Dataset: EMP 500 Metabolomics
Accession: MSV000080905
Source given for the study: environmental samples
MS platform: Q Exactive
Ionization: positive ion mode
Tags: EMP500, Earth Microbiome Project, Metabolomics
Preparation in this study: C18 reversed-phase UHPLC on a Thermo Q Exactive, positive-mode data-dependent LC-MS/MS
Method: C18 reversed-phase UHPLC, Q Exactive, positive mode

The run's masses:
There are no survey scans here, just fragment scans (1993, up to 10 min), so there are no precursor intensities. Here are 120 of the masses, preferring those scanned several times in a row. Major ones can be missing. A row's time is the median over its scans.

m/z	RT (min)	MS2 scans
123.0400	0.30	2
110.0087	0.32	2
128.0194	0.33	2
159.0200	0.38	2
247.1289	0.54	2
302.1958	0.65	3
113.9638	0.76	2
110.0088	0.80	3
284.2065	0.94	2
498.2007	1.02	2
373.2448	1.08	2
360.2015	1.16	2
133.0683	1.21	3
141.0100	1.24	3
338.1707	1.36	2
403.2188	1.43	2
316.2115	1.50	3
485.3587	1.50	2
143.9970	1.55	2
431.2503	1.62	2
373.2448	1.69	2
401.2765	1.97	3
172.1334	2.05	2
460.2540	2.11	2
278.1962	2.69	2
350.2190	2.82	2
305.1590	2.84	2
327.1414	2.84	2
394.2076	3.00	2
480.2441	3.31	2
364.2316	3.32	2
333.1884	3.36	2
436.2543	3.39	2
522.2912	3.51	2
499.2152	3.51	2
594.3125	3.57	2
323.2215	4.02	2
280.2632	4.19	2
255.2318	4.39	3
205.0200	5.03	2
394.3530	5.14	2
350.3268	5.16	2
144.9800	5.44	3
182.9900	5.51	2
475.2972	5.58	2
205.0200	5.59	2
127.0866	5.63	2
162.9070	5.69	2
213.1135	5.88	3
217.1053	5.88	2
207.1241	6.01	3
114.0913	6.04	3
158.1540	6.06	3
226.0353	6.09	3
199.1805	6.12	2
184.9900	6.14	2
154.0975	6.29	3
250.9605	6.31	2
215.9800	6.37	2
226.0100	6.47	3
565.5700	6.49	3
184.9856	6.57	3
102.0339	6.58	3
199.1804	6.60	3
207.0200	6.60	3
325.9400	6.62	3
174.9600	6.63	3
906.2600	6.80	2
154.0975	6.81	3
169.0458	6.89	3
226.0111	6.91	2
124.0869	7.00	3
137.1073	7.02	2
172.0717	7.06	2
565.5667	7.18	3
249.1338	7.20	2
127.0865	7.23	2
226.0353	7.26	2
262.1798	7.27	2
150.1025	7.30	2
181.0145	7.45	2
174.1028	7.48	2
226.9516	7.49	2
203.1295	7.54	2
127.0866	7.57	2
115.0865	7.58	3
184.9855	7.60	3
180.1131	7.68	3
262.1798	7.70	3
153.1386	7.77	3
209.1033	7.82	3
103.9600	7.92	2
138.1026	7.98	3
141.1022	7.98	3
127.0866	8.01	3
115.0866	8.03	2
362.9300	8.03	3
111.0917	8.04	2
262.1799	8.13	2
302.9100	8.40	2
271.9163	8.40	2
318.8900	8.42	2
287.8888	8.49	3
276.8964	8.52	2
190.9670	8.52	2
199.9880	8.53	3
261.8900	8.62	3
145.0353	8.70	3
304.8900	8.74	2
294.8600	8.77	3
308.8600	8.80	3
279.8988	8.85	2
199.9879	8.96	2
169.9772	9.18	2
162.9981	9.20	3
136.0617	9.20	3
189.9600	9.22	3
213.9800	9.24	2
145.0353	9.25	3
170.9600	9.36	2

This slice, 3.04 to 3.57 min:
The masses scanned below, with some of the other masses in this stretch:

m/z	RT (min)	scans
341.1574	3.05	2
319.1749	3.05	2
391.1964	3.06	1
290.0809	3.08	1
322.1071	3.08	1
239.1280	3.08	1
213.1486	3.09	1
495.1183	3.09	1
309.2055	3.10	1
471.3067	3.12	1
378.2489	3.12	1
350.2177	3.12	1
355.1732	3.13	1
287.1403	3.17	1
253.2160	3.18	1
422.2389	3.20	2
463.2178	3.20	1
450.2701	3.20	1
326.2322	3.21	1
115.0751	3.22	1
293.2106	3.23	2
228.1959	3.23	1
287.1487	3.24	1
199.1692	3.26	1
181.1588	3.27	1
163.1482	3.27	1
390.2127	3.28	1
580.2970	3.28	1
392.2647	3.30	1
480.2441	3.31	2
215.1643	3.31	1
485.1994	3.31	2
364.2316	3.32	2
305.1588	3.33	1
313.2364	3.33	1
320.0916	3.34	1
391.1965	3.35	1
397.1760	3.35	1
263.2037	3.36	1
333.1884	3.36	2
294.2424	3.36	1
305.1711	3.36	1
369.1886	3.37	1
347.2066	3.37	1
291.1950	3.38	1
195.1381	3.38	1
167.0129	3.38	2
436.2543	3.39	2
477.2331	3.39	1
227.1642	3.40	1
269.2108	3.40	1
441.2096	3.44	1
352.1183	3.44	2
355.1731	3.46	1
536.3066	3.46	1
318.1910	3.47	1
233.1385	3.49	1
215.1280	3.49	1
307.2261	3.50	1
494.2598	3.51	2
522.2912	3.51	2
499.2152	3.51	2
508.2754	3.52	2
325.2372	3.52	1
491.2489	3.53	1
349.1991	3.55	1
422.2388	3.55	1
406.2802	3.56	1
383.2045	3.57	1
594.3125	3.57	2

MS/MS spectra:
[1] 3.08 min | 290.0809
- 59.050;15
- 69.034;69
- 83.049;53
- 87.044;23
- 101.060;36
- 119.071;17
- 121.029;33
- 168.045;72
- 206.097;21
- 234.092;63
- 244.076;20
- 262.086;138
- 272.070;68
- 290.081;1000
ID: Fragments: 262.086 C17H12NO2+, 168.045 C11H6NO+, 69.034 C4H5O+. Ion formula C18H12NO3+; adduct and structure open. (p = 1.00)

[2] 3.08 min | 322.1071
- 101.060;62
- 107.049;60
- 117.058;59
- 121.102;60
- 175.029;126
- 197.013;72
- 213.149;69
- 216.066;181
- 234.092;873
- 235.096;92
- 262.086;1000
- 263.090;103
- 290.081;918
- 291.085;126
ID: Assigned ions: 290.081 C18H12NO3+, 262.086 C17H12NO2+. Ion formula C19H16NO4+; adduct and structure open. (p = 0.95)

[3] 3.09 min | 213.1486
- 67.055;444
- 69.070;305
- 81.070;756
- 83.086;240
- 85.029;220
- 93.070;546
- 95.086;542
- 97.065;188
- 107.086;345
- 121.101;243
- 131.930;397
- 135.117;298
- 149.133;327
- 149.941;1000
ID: Precursor loses CH2O2 + H2O to 149.133. Assigned product ions: 149.133 C11H17+, 107.086 C8H11+, 95.086 C7H11+, 93.070 C7H9+, 81.070 C6H9+, 67.055 C5H7+. Ion formula C12H21O3+; adduct and structure open. (p = 1.00)

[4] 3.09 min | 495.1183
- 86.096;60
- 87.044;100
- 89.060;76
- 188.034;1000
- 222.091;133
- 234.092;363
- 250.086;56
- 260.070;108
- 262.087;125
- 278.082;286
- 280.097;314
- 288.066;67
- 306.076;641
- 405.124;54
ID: Small ions: 89.060 C4H9O2+, 87.044 C4H7O2+, 86.096 C5H12N+. Candidate ion formulas, none certain: C28H19N2O7+, score 0.12.

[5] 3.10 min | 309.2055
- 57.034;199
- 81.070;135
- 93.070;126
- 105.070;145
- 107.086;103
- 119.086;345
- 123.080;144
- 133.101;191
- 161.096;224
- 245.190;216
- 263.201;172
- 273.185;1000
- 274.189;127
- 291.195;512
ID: Assigned ions: 291.195 C18H27O3+, 273.185 C18H25O2+, 161.096 C11H13O+, 119.086 C9H11+. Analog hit: FA 18:2;O3 | [M+H-H2O]+ | delta -2.0157 | -H2. Ion formula C18H29O4+. The link is tentative.

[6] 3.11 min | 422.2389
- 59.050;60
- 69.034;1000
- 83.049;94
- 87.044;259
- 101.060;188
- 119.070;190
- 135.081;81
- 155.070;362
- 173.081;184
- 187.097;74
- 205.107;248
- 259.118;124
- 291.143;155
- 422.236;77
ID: Assigned ions: 155.070 C8H11O3+, 87.044 C4H7O2+, 69.034 C4H5O+. Ion formula probably C19H36NO9+. (p = 0.51)

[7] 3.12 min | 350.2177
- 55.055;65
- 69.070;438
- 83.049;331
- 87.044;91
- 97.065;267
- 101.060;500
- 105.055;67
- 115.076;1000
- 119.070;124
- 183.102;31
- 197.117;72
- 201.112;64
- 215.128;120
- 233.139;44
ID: Assigned product ions: 115.076 C6H11O2+, 101.060 C5H9O2+, 69.070 C5H9+. Likely formula C16H28O7 ([M+NH4]+, ion C16H32NO7+). (p = 0.86)

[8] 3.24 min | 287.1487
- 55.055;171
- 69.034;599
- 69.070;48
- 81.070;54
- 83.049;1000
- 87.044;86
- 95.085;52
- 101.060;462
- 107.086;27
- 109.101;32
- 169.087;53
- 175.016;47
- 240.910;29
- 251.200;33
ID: Assigned ions: 83.049 C5H7O+, 69.034 C4H5O+. Ion formula C14H23O6+; adduct and structure open. (p = 0.99)

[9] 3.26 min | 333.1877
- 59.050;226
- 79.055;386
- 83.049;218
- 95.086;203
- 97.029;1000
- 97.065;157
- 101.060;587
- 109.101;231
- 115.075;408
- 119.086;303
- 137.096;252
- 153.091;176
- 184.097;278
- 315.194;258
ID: Small ions: 119.086 C9H11+, 109.101 C8H13+, 97.029 C5H5O2+, 79.055 C6H7+, 59.050 C3H7O+.

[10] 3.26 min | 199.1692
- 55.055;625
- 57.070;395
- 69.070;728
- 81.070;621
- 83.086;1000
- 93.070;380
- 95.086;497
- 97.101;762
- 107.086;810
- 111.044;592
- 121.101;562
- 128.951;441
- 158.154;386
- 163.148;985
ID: Assigned ions: 163.148 C12H19+, 107.086 C8H11+, 83.086 C6H11+. Ion formula C12H23O2+; adduct and structure open. (p = 1.00)

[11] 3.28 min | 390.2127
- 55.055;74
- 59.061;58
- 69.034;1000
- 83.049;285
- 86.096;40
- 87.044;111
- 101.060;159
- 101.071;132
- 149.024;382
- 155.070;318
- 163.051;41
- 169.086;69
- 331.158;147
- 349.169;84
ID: Assigned product ions: 149.024 C8H5O3+, 69.034 C4H5O+. Ion formula probably C18H32NO8+. (p = 0.51)

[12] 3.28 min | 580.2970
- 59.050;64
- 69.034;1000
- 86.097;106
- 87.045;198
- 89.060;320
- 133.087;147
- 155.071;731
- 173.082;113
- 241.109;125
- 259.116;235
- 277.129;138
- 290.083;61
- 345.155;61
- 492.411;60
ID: Small ions: 89.060 C4H9O2+, 87.045 C4H7O2+, 86.097 C5H12N+, 69.034 C4H5O+, 59.050 C3H7O+. Possible markers: 89.060 (polyethylene glycol unit).

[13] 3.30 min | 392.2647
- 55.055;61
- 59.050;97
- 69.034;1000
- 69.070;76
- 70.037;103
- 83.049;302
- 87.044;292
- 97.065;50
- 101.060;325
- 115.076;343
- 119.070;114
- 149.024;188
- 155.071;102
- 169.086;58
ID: Assigned ions: 115.076 C6H11O2+, 101.060 C5H9O2+, 83.049 C5H7O+, 69.034 C4H5O+. Likely formula C19H34O7 ([M+NH4]+, ion C19H38NO7+). (p = 0.92)

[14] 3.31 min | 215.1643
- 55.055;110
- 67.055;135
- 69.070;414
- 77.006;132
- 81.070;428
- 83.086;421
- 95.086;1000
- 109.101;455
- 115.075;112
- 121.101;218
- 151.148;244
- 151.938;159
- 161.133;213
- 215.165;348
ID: Peaks explained: 109.101 C8H13+, 95.086 C7H11+, 83.086 C6H11+, 81.070 C6H9+. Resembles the [M+H-H2O]+ spectrum of Dodecanedioic acid (O=C(O)CCCCCCCCCCC(=O)O, m/z 213.1485); the precursor differs by +H2. Ion formula C12H23O3+. Probably two more hydrogens (a reduced form); the site is not known. The scaffold is a hypothesis.

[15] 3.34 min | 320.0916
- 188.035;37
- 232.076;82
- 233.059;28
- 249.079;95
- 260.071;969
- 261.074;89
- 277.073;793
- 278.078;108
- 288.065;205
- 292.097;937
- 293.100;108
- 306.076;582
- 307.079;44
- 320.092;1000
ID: Assigned product ions: 306.076 C18H12NO4+, 292.097 C18H14NO3+, 260.071 C17H10NO2+. Ion formula C19H14NO4+; adduct and structure open. (p = 1.00)

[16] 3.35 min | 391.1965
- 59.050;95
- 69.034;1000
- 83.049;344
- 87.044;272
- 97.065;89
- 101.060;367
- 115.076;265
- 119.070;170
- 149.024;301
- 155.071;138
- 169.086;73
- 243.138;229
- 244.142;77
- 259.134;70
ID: Fragments: 101.060 C5H9O2+, 83.049 C5H7O+, 69.034 C4H5O+. Likely formula C18H30O9 ([M+H]+, ion C18H31O9+). (p = 0.95) Likely class: Carboxylic acids and derivatives.

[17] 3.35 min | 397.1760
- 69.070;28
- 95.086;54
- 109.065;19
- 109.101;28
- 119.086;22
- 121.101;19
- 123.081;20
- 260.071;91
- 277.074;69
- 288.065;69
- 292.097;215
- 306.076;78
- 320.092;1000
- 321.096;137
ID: Fragment formulas: 320.092 C19H14NO4+, 292.097 C18H14NO3+. Ion formula probably C22H25N2O5+. (p = 0.78)

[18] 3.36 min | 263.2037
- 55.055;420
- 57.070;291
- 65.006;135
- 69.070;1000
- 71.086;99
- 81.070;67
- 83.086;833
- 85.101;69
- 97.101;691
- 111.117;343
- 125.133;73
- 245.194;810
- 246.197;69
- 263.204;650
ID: Assigned product ions: 83.086 C6H11+, 69.070 C5H9+. Likely formula C14H30O2S ([M+H]+, ion C14H31O2S+). (p = 0.94)

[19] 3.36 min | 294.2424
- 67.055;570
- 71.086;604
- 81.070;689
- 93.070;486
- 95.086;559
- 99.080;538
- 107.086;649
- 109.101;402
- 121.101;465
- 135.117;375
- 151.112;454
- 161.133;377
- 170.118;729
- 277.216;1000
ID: Fragment formulas: 277.216 C18H29O2+, 170.118 C9H16NO2+. Ion formula C18H32NO2+; adduct and structure open. (p = 0.93)

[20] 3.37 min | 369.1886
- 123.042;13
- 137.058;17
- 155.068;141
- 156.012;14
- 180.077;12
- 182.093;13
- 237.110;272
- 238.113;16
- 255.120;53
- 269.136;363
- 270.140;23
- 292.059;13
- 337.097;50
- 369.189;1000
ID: Assigned product ions: 269.136 C12H22NaO5+, 255.120 C11H20NaO5+, 237.110 C11H18NaO4+, 155.068 C6H12NaO3+. Likely formula C17H30O7 ([M+Na]+, ion C17H30NaO7+). (p = 0.98)

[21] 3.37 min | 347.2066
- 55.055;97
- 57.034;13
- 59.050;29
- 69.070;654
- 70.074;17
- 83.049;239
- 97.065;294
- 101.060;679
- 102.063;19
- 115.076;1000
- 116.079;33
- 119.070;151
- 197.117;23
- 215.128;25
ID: Elutes with scan 20, and together they fit one molecule, C17H30O7, as [M+Na]+ there and [M+H]+ here. The ion is then C17H31O7+.

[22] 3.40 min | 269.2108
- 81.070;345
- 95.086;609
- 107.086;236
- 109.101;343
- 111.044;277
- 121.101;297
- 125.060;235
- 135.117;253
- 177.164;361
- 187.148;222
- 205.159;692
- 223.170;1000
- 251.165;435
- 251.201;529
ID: Fragments: 223.170 C14H23O2+, 205.159 C14H21O+, 95.086 C7H11+. Ion formula C16H29O3+; adduct and structure open. (p = 0.99)

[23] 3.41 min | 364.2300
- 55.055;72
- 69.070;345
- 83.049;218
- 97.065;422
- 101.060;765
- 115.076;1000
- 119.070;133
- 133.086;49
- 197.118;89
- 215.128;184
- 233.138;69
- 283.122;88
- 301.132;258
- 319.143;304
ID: Small ions: 119.070 C5H11O3+, 83.049 C5H7O+, 69.070 C5H9+, 55.055 C4H7+. Candidate ion formulas, none certain: C21H34NO2S+, score 0.09.

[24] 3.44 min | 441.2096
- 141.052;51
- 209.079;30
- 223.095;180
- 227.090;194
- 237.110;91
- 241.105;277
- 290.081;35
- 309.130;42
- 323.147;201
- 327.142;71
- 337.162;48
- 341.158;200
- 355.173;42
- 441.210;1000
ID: Peaks explained: 341.158 C15H26NaO7+, 323.147 C15H24NaO6+, 241.105 C10H18NaO5+. Likely formula C20H34O9 ([M+Na]+, ion C20H34NaO9+). (p = 0.96)

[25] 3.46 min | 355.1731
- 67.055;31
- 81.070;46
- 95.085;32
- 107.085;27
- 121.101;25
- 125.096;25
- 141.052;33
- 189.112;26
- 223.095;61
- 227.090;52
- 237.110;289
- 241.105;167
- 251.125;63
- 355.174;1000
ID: Fragment formulas: 241.105 C10H18NaO5+, 237.110 C11H18NaO4+. Likely formula C16H28O7 ([M+Na]+, ion C16H28NaO7+). (p = 0.94)

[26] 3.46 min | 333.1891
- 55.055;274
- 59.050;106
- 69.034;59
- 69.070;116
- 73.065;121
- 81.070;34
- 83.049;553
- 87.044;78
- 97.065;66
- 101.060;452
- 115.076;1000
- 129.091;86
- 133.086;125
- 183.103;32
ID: Likely formula C16H28O7 ([M+H]+, ion C16H29O7+). (p = 0.98) Likely class: Fatty Acyls.

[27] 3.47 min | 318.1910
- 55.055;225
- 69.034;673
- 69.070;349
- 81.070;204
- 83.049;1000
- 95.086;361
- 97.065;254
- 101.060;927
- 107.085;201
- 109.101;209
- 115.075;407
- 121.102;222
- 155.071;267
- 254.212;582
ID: Fragments: 115.075 C6H11O2+, 101.060 C5H9O2+, 95.086 C7H11+, 83.049 C5H7O+, 69.070 C5H9+, 69.034 C4H5O+. Likely formula C15H24O6 ([M+NH4]+, ion C15H28NO6+). (p = 0.75)

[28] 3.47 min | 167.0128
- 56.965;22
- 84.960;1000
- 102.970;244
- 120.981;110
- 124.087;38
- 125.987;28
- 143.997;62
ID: Likely inorganic or metal-containing ion. (p = 0.80)

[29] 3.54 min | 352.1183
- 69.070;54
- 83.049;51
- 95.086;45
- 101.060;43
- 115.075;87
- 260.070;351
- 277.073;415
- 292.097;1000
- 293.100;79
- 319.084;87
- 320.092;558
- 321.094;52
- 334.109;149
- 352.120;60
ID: Ion formula C20H18NO5+; adduct and structure open. (p = 1.00)

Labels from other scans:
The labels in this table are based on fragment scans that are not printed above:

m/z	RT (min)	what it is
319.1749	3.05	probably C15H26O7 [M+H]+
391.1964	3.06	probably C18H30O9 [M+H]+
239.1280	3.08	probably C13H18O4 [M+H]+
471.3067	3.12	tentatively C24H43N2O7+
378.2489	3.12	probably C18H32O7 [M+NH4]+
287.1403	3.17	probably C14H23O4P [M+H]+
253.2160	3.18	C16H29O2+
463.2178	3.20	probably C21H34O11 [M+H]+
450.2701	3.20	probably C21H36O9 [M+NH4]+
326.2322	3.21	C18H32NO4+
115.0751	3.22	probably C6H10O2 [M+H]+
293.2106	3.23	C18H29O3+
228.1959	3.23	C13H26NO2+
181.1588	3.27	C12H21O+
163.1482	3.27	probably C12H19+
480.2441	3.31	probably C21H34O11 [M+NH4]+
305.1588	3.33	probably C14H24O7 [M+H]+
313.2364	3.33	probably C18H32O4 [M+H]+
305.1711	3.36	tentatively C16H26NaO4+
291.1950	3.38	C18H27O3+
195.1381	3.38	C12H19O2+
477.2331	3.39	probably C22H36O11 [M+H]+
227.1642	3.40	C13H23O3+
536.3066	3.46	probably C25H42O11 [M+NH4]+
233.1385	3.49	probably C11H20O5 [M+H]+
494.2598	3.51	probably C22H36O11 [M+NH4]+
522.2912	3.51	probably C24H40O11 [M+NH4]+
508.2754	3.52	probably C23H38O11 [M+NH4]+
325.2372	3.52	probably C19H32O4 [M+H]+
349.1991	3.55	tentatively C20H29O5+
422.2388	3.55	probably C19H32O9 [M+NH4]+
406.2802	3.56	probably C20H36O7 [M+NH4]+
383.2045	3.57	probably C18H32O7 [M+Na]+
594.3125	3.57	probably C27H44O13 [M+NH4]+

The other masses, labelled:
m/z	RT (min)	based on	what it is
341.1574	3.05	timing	probably [M+Na]+ of the molecule that gives 319.1749 (C15H26O7)
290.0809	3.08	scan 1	C18H12NO3+
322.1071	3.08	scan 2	C19H16NO4+
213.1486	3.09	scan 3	C12H21O3+
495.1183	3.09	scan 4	not assigned
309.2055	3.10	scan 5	C18H29O4+
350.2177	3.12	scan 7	probably C16H28O7 [M+NH4]+
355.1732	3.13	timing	probably [M+Na]+ of the molecule that gives 350.2177 (C16H28O7)
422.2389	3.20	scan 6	tentatively C19H36NO9+
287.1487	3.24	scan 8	C14H23O6+
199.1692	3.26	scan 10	C12H23O2+
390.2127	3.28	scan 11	tentatively C18H32NO8+
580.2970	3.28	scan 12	not assigned
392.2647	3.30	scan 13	probably C19H34O7 [M+NH4]+
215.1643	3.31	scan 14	C12H23O3+
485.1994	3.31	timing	probably [M+Na]+ of the molecule that gives 480.2441 (C21H34O11)
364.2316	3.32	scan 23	not assigned
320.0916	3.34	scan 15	C19H14NO4+
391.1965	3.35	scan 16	probably C18H30O9 [M+H]+
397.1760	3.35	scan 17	tentatively C22H25N2O5+
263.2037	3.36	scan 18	probably C14H30O2S [M+H]+
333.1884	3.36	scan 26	probably C16H28O7 [M+H]+
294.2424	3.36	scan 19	C18H32NO2+
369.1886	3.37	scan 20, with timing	probably [M+Na]+ of the molecule that gives 347.2066 (C17H30O7)
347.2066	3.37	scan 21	probably C17H30O7 [M+H]+
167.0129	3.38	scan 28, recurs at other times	probably an inorganic or metal-containing ion (perhaps background, or a peak's tail)
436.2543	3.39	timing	probably [M+NH4]+ of the molecule that gives 441.2096 (C20H34O9)
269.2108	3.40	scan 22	C16H29O3+
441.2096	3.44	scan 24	probably C20H34O9 [M+Na]+
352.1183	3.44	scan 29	C20H18NO5+
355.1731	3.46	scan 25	probably C16H28O7 [M+Na]+
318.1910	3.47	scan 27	probably C15H24O6 [M+NH4]+
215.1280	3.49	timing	probably [M+H-H2O]+ of the molecule that gives 233.1385 (C11H20O5)
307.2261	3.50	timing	probably [M+H-H2O]+ of the molecule that gives 325.2372 (C19H32O4)
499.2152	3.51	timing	probably [M+Na]+ of the molecule that gives 494.2598 (C22H36O11)
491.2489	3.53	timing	probably [M+H]+ of the molecule that gives 508.2754 (C23H38O11)

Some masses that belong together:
- At 3.05 min, 2 masses probably come from one molecule, C15H26O7: 319.1749 [M+H]+ and 341.1574 [M+Na]+.
- At 3.12 min, 2 masses probably come from one molecule, C16H28O7: 350.2177 [M+NH4]+ and 355.1732 [M+Na]+.
- At 3.31 min, 2 masses probably come from one molecule, C21H34O11: 480.2441 [M+NH4]+ and 485.1994 [M+Na]+.
- At 3.37 min, 2 masses probably come from one molecule, C17H30O7: 347.2066 [M+H]+ and 369.1886 [M+Na]+.
- At 3.44 min, 2 masses probably come from one molecule, C20H34O9: 441.2096 [M+Na]+ and 436.2543 [M+NH4]+.
- At 3.49 min, 2 masses probably come from one molecule, C11H20O5: 233.1385 [M+H]+ and 215.1280 [M+H-H2O]+.
- At 3.51 min, 2 masses probably come from one molecule, C22H36O11: 494.2598 [M+NH4]+ and 499.2152 [M+Na]+.
- At 3.52 min, 2 masses probably come from one molecule, C23H38O11: 508.2754 [M+NH4]+ and 491.2489 [M+H]+.
- At 3.52 min, 2 masses probably come from one molecule, C19H32O4: 325.2372 [M+H]+ and 307.2261 [M+H-H2O]+.